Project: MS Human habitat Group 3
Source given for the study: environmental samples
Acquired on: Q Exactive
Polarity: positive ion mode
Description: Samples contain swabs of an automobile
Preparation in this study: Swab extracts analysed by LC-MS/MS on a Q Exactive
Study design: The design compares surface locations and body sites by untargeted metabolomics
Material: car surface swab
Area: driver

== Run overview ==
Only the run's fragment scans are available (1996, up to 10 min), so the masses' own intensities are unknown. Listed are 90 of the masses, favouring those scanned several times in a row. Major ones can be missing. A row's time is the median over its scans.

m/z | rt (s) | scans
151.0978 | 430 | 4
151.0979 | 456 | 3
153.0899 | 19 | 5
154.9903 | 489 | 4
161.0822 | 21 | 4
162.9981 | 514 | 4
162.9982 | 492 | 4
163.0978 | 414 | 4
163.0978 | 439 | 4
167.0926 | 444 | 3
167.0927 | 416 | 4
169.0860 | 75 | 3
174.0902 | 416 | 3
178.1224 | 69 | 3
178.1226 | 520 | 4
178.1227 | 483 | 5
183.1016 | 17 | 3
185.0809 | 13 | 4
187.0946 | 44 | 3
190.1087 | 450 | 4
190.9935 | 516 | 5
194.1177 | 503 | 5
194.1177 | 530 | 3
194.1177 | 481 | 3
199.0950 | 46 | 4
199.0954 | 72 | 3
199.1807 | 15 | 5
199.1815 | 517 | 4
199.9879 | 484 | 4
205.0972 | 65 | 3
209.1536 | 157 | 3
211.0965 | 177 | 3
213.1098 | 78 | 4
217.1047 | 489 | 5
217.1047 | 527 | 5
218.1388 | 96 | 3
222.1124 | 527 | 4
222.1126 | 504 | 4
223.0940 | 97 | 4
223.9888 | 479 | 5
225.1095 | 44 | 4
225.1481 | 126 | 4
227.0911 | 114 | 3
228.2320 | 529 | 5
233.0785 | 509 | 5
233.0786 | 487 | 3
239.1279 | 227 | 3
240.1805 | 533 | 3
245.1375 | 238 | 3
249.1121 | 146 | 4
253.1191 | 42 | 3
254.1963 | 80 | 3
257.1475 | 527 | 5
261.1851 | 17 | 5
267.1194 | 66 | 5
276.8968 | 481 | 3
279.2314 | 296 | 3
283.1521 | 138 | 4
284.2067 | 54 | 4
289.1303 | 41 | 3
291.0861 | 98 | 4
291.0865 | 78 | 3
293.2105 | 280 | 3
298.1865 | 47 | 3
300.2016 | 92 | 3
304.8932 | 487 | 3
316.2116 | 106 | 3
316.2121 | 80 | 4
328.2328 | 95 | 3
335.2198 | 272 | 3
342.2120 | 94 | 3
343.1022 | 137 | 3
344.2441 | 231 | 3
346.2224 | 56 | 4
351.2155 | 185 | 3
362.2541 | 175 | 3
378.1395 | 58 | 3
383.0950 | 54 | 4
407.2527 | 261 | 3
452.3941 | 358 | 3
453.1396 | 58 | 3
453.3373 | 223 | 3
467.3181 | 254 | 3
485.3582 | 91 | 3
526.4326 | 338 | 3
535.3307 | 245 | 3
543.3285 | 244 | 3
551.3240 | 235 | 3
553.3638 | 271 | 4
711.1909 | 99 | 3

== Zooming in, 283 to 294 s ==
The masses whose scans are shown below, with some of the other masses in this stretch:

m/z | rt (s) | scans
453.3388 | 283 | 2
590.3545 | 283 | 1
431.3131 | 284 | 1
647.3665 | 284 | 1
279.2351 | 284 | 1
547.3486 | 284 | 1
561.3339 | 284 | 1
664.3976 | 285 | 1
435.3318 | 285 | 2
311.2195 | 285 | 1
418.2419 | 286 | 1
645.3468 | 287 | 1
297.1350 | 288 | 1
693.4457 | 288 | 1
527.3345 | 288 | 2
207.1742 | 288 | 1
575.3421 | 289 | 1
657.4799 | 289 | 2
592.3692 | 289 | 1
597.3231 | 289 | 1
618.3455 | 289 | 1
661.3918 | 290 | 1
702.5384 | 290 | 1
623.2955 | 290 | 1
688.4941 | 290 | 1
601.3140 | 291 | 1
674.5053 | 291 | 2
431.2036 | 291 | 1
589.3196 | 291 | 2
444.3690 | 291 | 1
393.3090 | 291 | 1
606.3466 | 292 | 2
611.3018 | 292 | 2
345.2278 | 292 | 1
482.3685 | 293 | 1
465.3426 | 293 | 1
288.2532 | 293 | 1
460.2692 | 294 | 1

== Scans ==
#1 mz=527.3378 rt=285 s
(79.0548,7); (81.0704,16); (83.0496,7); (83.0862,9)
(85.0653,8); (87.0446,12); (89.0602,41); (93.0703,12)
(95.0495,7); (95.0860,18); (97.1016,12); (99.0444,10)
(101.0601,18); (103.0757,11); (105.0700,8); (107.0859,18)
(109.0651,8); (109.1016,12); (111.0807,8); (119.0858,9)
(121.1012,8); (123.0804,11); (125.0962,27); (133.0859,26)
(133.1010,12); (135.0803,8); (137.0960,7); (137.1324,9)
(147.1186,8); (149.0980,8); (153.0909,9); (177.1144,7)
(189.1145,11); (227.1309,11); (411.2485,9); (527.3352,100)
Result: C30H48NaO6+; most likely C30H48O6 as [M+Na]+. No structure assigned.
Assigned peaks:
79.0548 C6H7+
81.0704 C6H9+
83.0496 C5H7O+
83.0862 C6H11+
85.0653 C5H9O+
87.0446 C4H7O2+
93.0703 C7H9+
95.0495 C6H7O+
95.0860 C7H11+
97.1016 C7H13+
99.0444 C5H7O2+
101.0601 C5H9O2+
103.0757 C5H11O2+
105.0700 C8H9+
107.0859 C8H11+
109.0651 C7H9O+
109.1016 C8H13+
111.0807 C7H11O+
119.0858 C9H11+
121.1012 C9H13+
123.0804 C8H11O+
135.0803 C9H11O+
137.0960 C9H13O+
137.1324 C10H17+
153.0909 C9H13O2+
527.3352 precursor

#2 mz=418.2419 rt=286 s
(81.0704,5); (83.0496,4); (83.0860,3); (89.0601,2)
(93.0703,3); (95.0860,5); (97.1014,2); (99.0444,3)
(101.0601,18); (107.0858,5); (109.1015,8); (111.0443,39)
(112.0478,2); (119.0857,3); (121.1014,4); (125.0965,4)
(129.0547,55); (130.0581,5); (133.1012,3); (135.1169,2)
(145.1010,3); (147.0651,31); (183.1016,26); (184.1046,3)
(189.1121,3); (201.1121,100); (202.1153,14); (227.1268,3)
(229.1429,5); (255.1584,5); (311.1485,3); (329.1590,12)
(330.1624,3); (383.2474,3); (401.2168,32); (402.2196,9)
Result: Best ion formula, uncertain: C20H36NO8+. Another ion of the same compound would help confirm this.
Assigned peaks:
81.0704 C6H9+
83.0496 C5H7O+
95.0860 C7H11+
101.0601 C5H9O2+
107.0858 C8H11+
109.1015 C8H13+
111.0443 C6H7O2+
129.0547 C6H9O3+
147.0651 C6H11O4+
183.1016 C10H15O3+
201.1121 C10H17O4+
229.1429 C12H21O4+ (loss of C8H15NO4)
255.1584 C14H23O4+ (loss of C6H13NO4)
329.1590 C16H25O7+ (loss of C4H11NO)
401.2168 C20H33O8+ (loss of NH3)

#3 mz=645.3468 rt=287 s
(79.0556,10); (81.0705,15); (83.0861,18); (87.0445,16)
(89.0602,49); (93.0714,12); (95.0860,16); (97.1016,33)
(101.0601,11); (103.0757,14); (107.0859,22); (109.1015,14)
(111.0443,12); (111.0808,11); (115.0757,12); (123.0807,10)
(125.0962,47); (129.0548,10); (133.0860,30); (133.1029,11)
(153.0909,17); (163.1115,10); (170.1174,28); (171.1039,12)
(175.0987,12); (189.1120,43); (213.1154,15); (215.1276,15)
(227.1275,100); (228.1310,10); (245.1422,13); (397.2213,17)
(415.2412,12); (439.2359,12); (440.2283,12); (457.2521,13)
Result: Small ions: 123.0807 C8H11O+, 115.0757 C6H11O2+, 111.0808 C7H11O+, 111.0443 C6H7O2+, 109.1015 C8H13+, 107.0859 C8H11+, 103.0757 C5H11O2+, 101.0601 C5H9O2+, 97.1016 C7H13+, 95.0860 C7H11+, 89.0602 C4H9O2+, 87.0445 C4H7O2+, 83.0861 C6H11+, 81.0705 C6H9+. Formula: undetermined. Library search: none.

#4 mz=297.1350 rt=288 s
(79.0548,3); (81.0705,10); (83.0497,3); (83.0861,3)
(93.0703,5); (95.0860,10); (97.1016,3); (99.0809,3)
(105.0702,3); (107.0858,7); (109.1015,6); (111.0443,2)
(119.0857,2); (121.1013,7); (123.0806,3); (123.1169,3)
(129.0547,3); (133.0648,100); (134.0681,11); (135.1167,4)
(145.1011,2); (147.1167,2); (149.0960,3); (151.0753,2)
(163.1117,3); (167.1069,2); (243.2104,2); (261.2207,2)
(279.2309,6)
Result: C15H21O6+; most likely C15H20O6 as [M+H]+. No structure assigned.
Assigned peaks:
81.0705 C6H9+
93.0703 C7H9+
95.0860 C7H11+
107.0858 C8H11+ (loss of C7H10O6)
109.1015 C8H13+ (loss of C7H8O6)
121.1013 C9H13+ (loss of C6H8O6)
133.0648 C9H9O+ (loss of C6H12O5)
135.1167 C10H15+ (loss of C5H6O6)

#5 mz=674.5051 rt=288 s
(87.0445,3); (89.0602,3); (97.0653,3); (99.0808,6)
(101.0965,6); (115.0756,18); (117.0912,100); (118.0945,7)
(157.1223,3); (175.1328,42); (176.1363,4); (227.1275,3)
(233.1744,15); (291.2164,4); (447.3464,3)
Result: [M+NH4]+ of C33H68O12, probably PPG (11), CC(O)COC(C)COC(C)COC(C)COC(C)COC(C)COC(C)COC(C)COC(C)COC(C)COC(C)CO. Class: Organooxygen compounds.
Assigned peaks:
99.0808 C6H11O+
101.0965 C6H13O+
115.0756 C6H11O2+
117.0912 C6H13O2+
175.1328 C9H19O3+
233.1744 C12H25O4+
Possible structures for C33H68O12 [M+NH4]+ (probability):
PPG (11), CC(O)COC(C)COC(C)COC(C)COC(C)COC(C)COC(C)COC(C)COC(C)COC(C)COC(C)CO 71%
something else 29%

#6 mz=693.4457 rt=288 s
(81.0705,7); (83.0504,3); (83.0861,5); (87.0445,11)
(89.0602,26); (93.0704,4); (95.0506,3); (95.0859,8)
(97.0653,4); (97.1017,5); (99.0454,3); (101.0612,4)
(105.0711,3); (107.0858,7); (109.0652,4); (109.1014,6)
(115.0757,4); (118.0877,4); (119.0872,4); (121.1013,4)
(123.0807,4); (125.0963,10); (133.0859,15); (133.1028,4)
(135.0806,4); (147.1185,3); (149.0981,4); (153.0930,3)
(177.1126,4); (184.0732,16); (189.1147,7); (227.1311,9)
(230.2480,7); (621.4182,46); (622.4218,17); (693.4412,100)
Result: Small ions: 123.0807 C8H11O+, 121.1013 C9H13+, 115.0757 C6H11O2+, 109.1014 C8H13+, 109.0652 C7H9O+, 107.0858 C8H11+, 97.1017 C7H13+, 97.0653 C6H9O+, 95.0859 C7H11+, 93.0704 C7H9+, 89.0602 C4H9O2+, 87.0445 C4H7O2+, 83.0861 C6H11+, 81.0705 C6H9+. Formula: undetermined. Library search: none.

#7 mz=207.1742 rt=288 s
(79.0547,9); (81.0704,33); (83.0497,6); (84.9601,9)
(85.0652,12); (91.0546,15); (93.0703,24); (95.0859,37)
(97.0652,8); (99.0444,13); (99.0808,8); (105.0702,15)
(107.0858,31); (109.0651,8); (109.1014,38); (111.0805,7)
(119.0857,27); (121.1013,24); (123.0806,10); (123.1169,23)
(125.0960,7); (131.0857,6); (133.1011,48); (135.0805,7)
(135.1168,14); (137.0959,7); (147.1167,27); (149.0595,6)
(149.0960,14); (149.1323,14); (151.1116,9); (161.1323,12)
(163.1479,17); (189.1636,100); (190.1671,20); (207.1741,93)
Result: The ion is C14H23O+.
Assigned peaks:
79.0547 C6H7+ (loss of C8H16O)
81.0704 C6H9+ (loss of C8H14O)
83.0497 C5H7O+ (loss of C9H16)
85.0652 C5H9O+ (loss of C9H14)
91.0546 C7H7+ (loss of C7H16O)
93.0703 C7H9+ (loss of C7H14O)
95.0859 C7H11+ (loss of C7H12O)
97.0652 C6H9O+ (loss of C8H14)
99.0808 C6H11O+ (loss of C8H12)
105.0702 C8H9+ (loss of C6H14O)
107.0858 C8H11+ (loss of C6H12O)
109.0651 C7H9O+ (loss of C7H14)
109.1014 C8H13+ (loss of C6H10O)
111.0805 C7H11O+ (loss of C7H12)
119.0857 C9H11+ (loss of C5H12O)
121.1013 C9H13+ (loss of C5H10O)
123.0806 C8H11O+ (loss of C6H12)
123.1169 C9H15+ (loss of C5H8O)
135.0805 C9H11O+ (loss of C5H12)
135.1168 C10H15+ (loss of C4H8O)
137.0959 C9H13O+ (loss of C5H10)
147.1167 C11H15+ (loss of C3H8O)
149.0960 C10H13O+ (loss of C4H10)
149.1323 C11H17+ (loss of C3H6O)
151.1116 C10H15O+ (loss of C4H8)
161.1323 C12H17+ (loss of C2H6O)
163.1479 C12H19+ (loss of C2H4O)
189.1636 C14H21+ (loss of H2O)
207.1741 precursor

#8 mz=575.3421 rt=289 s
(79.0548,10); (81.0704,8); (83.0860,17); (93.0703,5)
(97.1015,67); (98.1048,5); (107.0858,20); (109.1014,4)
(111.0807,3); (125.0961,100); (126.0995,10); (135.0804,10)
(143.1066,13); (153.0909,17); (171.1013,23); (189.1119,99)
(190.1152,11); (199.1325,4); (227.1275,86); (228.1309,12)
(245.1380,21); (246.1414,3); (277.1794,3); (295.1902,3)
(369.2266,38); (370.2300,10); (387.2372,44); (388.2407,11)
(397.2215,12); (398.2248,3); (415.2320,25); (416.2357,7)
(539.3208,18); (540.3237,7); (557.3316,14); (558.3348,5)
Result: Best ion formula, uncertain: C29H51O11+.
Assigned peaks:
79.0548 C6H7+
81.0704 C6H9+
83.0860 C6H11+
93.0703 C7H9+
97.1015 C7H13+
107.0858 C8H11+
109.1014 C8H13+
135.0804 C9H11O+
143.1066 C8H15O2+
153.0909 C9H13O2+
171.1013 C9H15O3+
189.1119 C9H17O4+
227.1275 C12H19O4+
245.1380 C12H21O5+
369.2266 C20H33O6+
387.2372 C20H35O7+ (loss of C9H16O4)
397.2215 C21H33O7+ (loss of C8H18O4)
415.2320 C21H35O8+ (loss of C8H16O3)
539.3208 C29H47O9+ (loss of 2 H2O)
557.3316 C29H49O10+ (loss of H2O)

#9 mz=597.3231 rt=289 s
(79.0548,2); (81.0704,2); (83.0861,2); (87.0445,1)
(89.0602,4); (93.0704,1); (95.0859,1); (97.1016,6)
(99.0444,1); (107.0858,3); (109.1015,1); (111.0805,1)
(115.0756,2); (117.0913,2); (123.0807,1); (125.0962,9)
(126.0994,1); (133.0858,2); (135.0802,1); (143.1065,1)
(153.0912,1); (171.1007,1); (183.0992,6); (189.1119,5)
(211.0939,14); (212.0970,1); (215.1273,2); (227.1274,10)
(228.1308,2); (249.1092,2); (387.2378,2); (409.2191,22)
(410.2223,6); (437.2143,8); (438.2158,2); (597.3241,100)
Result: Best ion formula, uncertain: C29H50NaO11+.
Assigned peaks:
79.0548 C6H7+
81.0704 C6H9+
83.0861 C6H11+
87.0445 C4H7O2+
89.0602 C4H9O2+
93.0704 C7H9+
95.0859 C7H11+
97.1016 C7H13+
99.0444 C5H7O2+
107.0858 C8H11+
109.1015 C8H13+
111.0805 C7H11O+
115.0756 C6H11O2+
117.0913 C6H13O2+
123.0807 C8H11O+
135.0802 C9H11O+
143.1065 C8H15O2+
153.0912 C9H13O2+
183.0992 C8H16NaO3+
189.1119 C9H17O4+
211.0939 C9H16NaO4+
215.1273 C11H19O4+
227.1274 C12H19O4+
249.1092 C12H18NaO4+
409.2191 C20H34NaO7+ (loss of C9H16O4)
437.2143 C21H34NaO8+ (loss of C8H16O3)
597.3241 precursor

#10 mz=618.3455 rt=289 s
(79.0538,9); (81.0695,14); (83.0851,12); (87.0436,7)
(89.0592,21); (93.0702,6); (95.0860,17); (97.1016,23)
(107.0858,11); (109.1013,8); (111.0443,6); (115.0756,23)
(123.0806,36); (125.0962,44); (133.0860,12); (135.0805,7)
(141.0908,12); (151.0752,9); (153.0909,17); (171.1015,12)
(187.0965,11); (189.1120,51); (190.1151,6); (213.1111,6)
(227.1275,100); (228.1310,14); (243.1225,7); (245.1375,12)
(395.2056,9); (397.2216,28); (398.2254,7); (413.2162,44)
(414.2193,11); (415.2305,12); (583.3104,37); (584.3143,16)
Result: Losses from the precursor: H2O + NH3 to 583.3104. Small ions: 115.0756 C6H11O2+, 111.0443 C6H7O2+, 109.1013 C8H13+, 107.0858 C8H11+, 97.1016 C7H13+, 95.0860 C7H11+, 93.0702 C7H9+, 89.0592 C4H9O2+, 87.0436 C4H7O2+, 83.0851 C6H11+, 81.0695 C6H9+, 79.0538 C6H7+. Formula: undetermined. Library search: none.

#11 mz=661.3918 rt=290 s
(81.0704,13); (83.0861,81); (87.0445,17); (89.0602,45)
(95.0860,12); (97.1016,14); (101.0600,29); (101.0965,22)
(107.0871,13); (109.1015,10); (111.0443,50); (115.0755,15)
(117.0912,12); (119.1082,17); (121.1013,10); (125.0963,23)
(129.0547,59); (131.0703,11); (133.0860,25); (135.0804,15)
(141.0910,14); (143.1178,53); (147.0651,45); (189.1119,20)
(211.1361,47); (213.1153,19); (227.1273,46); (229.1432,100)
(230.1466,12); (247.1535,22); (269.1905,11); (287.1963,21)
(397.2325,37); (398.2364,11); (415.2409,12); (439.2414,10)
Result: Small ions: 121.1013 C9H13+, 111.0443 C6H7O2+, 109.1015 C8H13+, 101.0965 C6H13O+, 101.0600 C5H9O2+, 97.1016 C7H13+, 95.0860 C7H11+, 89.0602 C4H9O2+, 87.0445 C4H7O2+, 83.0861 C6H11+, 81.0704 C6H9+. Formula: undetermined. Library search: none.

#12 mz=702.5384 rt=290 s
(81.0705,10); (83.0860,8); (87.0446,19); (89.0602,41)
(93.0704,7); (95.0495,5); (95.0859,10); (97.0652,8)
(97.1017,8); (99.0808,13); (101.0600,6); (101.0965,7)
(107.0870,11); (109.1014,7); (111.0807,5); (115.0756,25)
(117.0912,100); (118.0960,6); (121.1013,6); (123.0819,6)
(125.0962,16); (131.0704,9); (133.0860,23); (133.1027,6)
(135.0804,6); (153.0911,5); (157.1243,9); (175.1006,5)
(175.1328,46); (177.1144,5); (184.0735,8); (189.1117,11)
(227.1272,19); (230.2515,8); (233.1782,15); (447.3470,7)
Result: Best ion formula, uncertain: C35H76NO12+. This spectrum alone may not be enough to confirm it.
Assigned peaks:
81.0705 C6H9+
83.0860 C6H11+
87.0446 C4H7O2+
89.0602 C4H9O2+
93.0704 C7H9+
95.0495 C6H7O+
95.0859 C7H11+
97.0652 C6H9O+
97.1017 C7H13+
99.0808 C6H11O+
101.0600 C5H9O2+
101.0965 C6H13O+
109.1014 C8H13+
111.0807 C7H11O+
115.0756 C6H11O2+
117.0912 C6H13O2+
121.1013 C9H13+
131.0704 C6H11O3+
135.0804 C9H11O+
153.0911 C9H13O2+
175.1328 C9H19O3+
189.1117 C9H17O4+
227.1272 C12H19O4+
233.1782 C15H23NO+•

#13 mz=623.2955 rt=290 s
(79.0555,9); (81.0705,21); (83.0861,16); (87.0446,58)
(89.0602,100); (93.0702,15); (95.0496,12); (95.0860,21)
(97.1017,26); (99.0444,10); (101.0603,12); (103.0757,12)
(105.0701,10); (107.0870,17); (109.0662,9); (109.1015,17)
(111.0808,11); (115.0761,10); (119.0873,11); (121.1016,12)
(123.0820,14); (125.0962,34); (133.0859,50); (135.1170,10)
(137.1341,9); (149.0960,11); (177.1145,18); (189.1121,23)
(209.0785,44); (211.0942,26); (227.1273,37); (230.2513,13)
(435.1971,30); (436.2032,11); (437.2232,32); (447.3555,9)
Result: Small ions: 135.1170 C10H15+, 121.1016 C9H13+, 115.0761 C6H11O2+, 111.0808 C7H11O+, 109.1015 C8H13+, 105.0701 C8H9+, 103.0757 C5H11O2+, 101.0603 C5H9O2+, 99.0444 C5H7O2+, 97.1017 C7H13+, 95.0860 C7H11+, 95.0496 C6H7O+, 93.0702 C7H9+, 89.0602 C4H9O2+, 87.0446 C4H7O2+, 83.0861 C6H11+, 81.0705 C6H9+. Formula: undetermined. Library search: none.

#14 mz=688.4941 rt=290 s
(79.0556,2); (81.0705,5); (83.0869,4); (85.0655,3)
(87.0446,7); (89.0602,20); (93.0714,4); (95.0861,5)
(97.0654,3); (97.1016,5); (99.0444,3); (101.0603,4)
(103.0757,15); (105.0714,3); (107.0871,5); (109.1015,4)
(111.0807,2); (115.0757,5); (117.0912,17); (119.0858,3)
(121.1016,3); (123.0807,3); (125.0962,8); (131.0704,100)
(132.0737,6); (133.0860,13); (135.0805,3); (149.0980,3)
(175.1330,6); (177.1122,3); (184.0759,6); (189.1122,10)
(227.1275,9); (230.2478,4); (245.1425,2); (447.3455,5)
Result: Small ions: 117.0912 C6H13O2+, 115.0757 C6H11O2+, 103.0757 C5H11O2+, 97.1016 C7H13+, 95.0861 C7H11+, 89.0602 C4H9O2+, 87.0446 C4H7O2+, 81.0705 C6H9+. Formula: undetermined. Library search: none.

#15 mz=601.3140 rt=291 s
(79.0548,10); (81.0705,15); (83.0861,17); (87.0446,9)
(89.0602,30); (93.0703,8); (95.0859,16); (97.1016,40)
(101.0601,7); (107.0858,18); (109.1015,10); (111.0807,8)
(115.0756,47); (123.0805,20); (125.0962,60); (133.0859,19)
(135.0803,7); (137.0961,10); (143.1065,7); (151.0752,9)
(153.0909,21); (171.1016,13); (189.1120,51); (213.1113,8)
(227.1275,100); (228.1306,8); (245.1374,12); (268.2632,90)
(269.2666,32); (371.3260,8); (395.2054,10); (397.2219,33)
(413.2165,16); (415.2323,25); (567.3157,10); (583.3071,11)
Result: Small ions: 111.0807 C7H11O+, 109.1015 C8H13+, 107.0858 C8H11+, 101.0601 C5H9O2+, 97.1016 C7H13+, 95.0859 C7H11+, 93.0703 C7H9+, 89.0602 C4H9O2+, 87.0446 C4H7O2+, 83.0861 C6H11+, 81.0705 C6H9+, 79.0548 C6H7+. Ranked ion formulas (unconfirmed): C32H45N2O9+, score 0.14. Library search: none.

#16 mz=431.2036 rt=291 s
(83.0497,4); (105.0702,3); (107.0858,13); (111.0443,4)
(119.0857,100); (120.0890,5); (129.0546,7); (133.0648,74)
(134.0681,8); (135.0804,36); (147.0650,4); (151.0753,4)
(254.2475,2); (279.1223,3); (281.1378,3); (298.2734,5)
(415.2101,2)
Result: Best ion formula, uncertain: C24H31O7+.
Assigned peaks:
107.0858 C8H11+
111.0443 C6H7O2+
119.0857 C9H11+
129.0546 C6H9O3+
133.0648 C9H9O+
135.0804 C9H11O+
147.0650 C6H11O4+

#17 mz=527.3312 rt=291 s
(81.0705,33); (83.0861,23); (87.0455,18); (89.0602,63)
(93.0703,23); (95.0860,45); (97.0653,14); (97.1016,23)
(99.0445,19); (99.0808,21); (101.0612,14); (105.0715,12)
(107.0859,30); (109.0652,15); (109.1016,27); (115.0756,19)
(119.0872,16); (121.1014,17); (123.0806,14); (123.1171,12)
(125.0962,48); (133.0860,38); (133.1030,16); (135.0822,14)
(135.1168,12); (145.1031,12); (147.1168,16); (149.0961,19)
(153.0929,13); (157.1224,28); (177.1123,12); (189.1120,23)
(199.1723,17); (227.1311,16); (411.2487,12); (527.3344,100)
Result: C30H48NaO6+; most likely C30H48O6 as [M+Na]+. No structure assigned. This scan alone may not settle the call.
Assigned peaks:
81.0705 C6H9+
83.0861 C6H11+
93.0703 C7H9+
95.0860 C7H11+
97.0653 C6H9O+
97.1016 C7H13+
99.0445 C5H7O2+
99.0808 C6H11O+
107.0859 C8H11+
109.0652 C7H9O+
109.1016 C8H13+
115.0756 C6H11O2+
121.1014 C9H13+
123.0806 C8H11O+
123.1171 C9H15+
135.1168 C10H15+
147.1168 C11H15+
149.0961 C10H13O+
157.1224 C9H17O2+
189.1120 C9H17O4+
527.3344 precursor

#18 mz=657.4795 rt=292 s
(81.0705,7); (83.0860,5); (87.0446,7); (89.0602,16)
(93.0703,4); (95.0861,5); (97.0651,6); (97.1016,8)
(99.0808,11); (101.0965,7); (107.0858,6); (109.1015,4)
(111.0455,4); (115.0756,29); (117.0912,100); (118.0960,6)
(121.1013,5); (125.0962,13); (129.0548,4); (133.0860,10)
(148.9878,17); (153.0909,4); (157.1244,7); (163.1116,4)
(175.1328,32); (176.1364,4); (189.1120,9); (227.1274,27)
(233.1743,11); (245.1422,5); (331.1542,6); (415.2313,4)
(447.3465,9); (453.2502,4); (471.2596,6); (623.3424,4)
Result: Elutes with scan 5, and the two masses fit one molecule, C33H68O12, as [M+NH4]+ there and [M+H]+ here. [M+H]+ of C33H68O12, probably PPG (11), CC(O)COC(C)COC(C)COC(C)COC(C)COC(C)COC(C)COC(C)COC(C)COC(C)COC(C)CO. Class: Organooxygen compounds. This scan alone may not settle the call.
Assigned peaks:
81.0705 C6H9+
83.0860 C6H11+
87.0446 C4H7O2+
89.0602 C4H9O2+ (*COC(C)CO)
95.0861 C7H11+
97.0651 C6H9O+
97.1016 C7H13+
99.0808 C6H11O+
101.0965 C6H13O+
107.0858 C8H11+
115.0756 C6H11O2+
117.0912 C6H13O2+
121.1013 C9H13+
153.0909 C9H13O2+
175.1328 C9H19O3+
189.1120 C9H17O4+
227.1274 C12H19O4+
233.1743 C12H25O4+
Possible structures for C33H68O12 [M+H]+ (probability):
PPG (11), CC(O)COC(C)COC(C)COC(C)COC(C)COC(C)COC(C)COC(C)COC(C)COC(C)COC(C)CO 78%
something else 22%

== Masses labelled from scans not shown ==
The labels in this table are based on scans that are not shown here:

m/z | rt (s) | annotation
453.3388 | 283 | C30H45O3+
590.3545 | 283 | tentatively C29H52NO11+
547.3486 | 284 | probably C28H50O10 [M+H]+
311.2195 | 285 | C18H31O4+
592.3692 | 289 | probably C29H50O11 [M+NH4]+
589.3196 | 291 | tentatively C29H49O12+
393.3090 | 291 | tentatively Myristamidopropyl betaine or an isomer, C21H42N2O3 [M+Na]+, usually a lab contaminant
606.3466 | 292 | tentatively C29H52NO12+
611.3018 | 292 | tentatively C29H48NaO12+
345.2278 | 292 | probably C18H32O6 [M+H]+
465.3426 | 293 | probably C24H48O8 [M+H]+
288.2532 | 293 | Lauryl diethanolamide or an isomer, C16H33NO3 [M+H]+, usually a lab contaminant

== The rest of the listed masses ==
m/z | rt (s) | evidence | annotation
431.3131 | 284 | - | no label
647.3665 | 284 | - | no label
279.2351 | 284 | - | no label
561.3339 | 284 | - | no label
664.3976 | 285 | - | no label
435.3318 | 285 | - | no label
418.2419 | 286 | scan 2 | tentatively C20H36NO8+
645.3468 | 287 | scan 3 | no label
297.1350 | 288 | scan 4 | probably C15H20O6 [M+H]+
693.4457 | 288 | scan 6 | no label
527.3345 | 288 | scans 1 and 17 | probably C30H48O6 [M+Na]+
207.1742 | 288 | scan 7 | C14H23O+
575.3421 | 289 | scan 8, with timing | probably [M+H]+ of the molecule that gives 592.3692 (C29H50O11)
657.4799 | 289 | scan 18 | likely PPG (11), C33H68O12 [M+H]+, usually a lab contaminant
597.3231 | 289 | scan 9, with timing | probably [M+Na]+ of the molecule that gives 592.3692 (C29H50O11)
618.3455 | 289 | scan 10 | no label
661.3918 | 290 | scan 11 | no label
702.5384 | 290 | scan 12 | tentatively C35H76NO12+
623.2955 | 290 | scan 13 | no label
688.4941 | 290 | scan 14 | no label
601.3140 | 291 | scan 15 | no label
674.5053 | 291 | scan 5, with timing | probably [M+NH4]+ of the molecule that gives 657.4799 (likely PPG (11)), usually a lab contaminant
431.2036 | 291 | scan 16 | tentatively C24H31O7+
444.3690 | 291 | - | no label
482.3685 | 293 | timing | probably [M+NH4]+ of the molecule that gives 465.3426 (C24H48O8)
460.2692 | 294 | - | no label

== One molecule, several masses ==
- At 289 s, 2 masses probably come from one molecule, likely PPG (11) (C33H68O12), usually a lab contaminant: 657.4799 [M+H]+ and 674.5053 [M+NH4]+.
- At 289 s, 3 masses probably come from one molecule, C29H50O11: 592.3692 [M+NH4]+, 575.3421 [M+H]+ and 597.3231 [M+Na]+.
- At 293 s, 2 masses probably come from one molecule, C24H48O8: 465.3426 [M+H]+ and 482.3685 [M+NH4]+.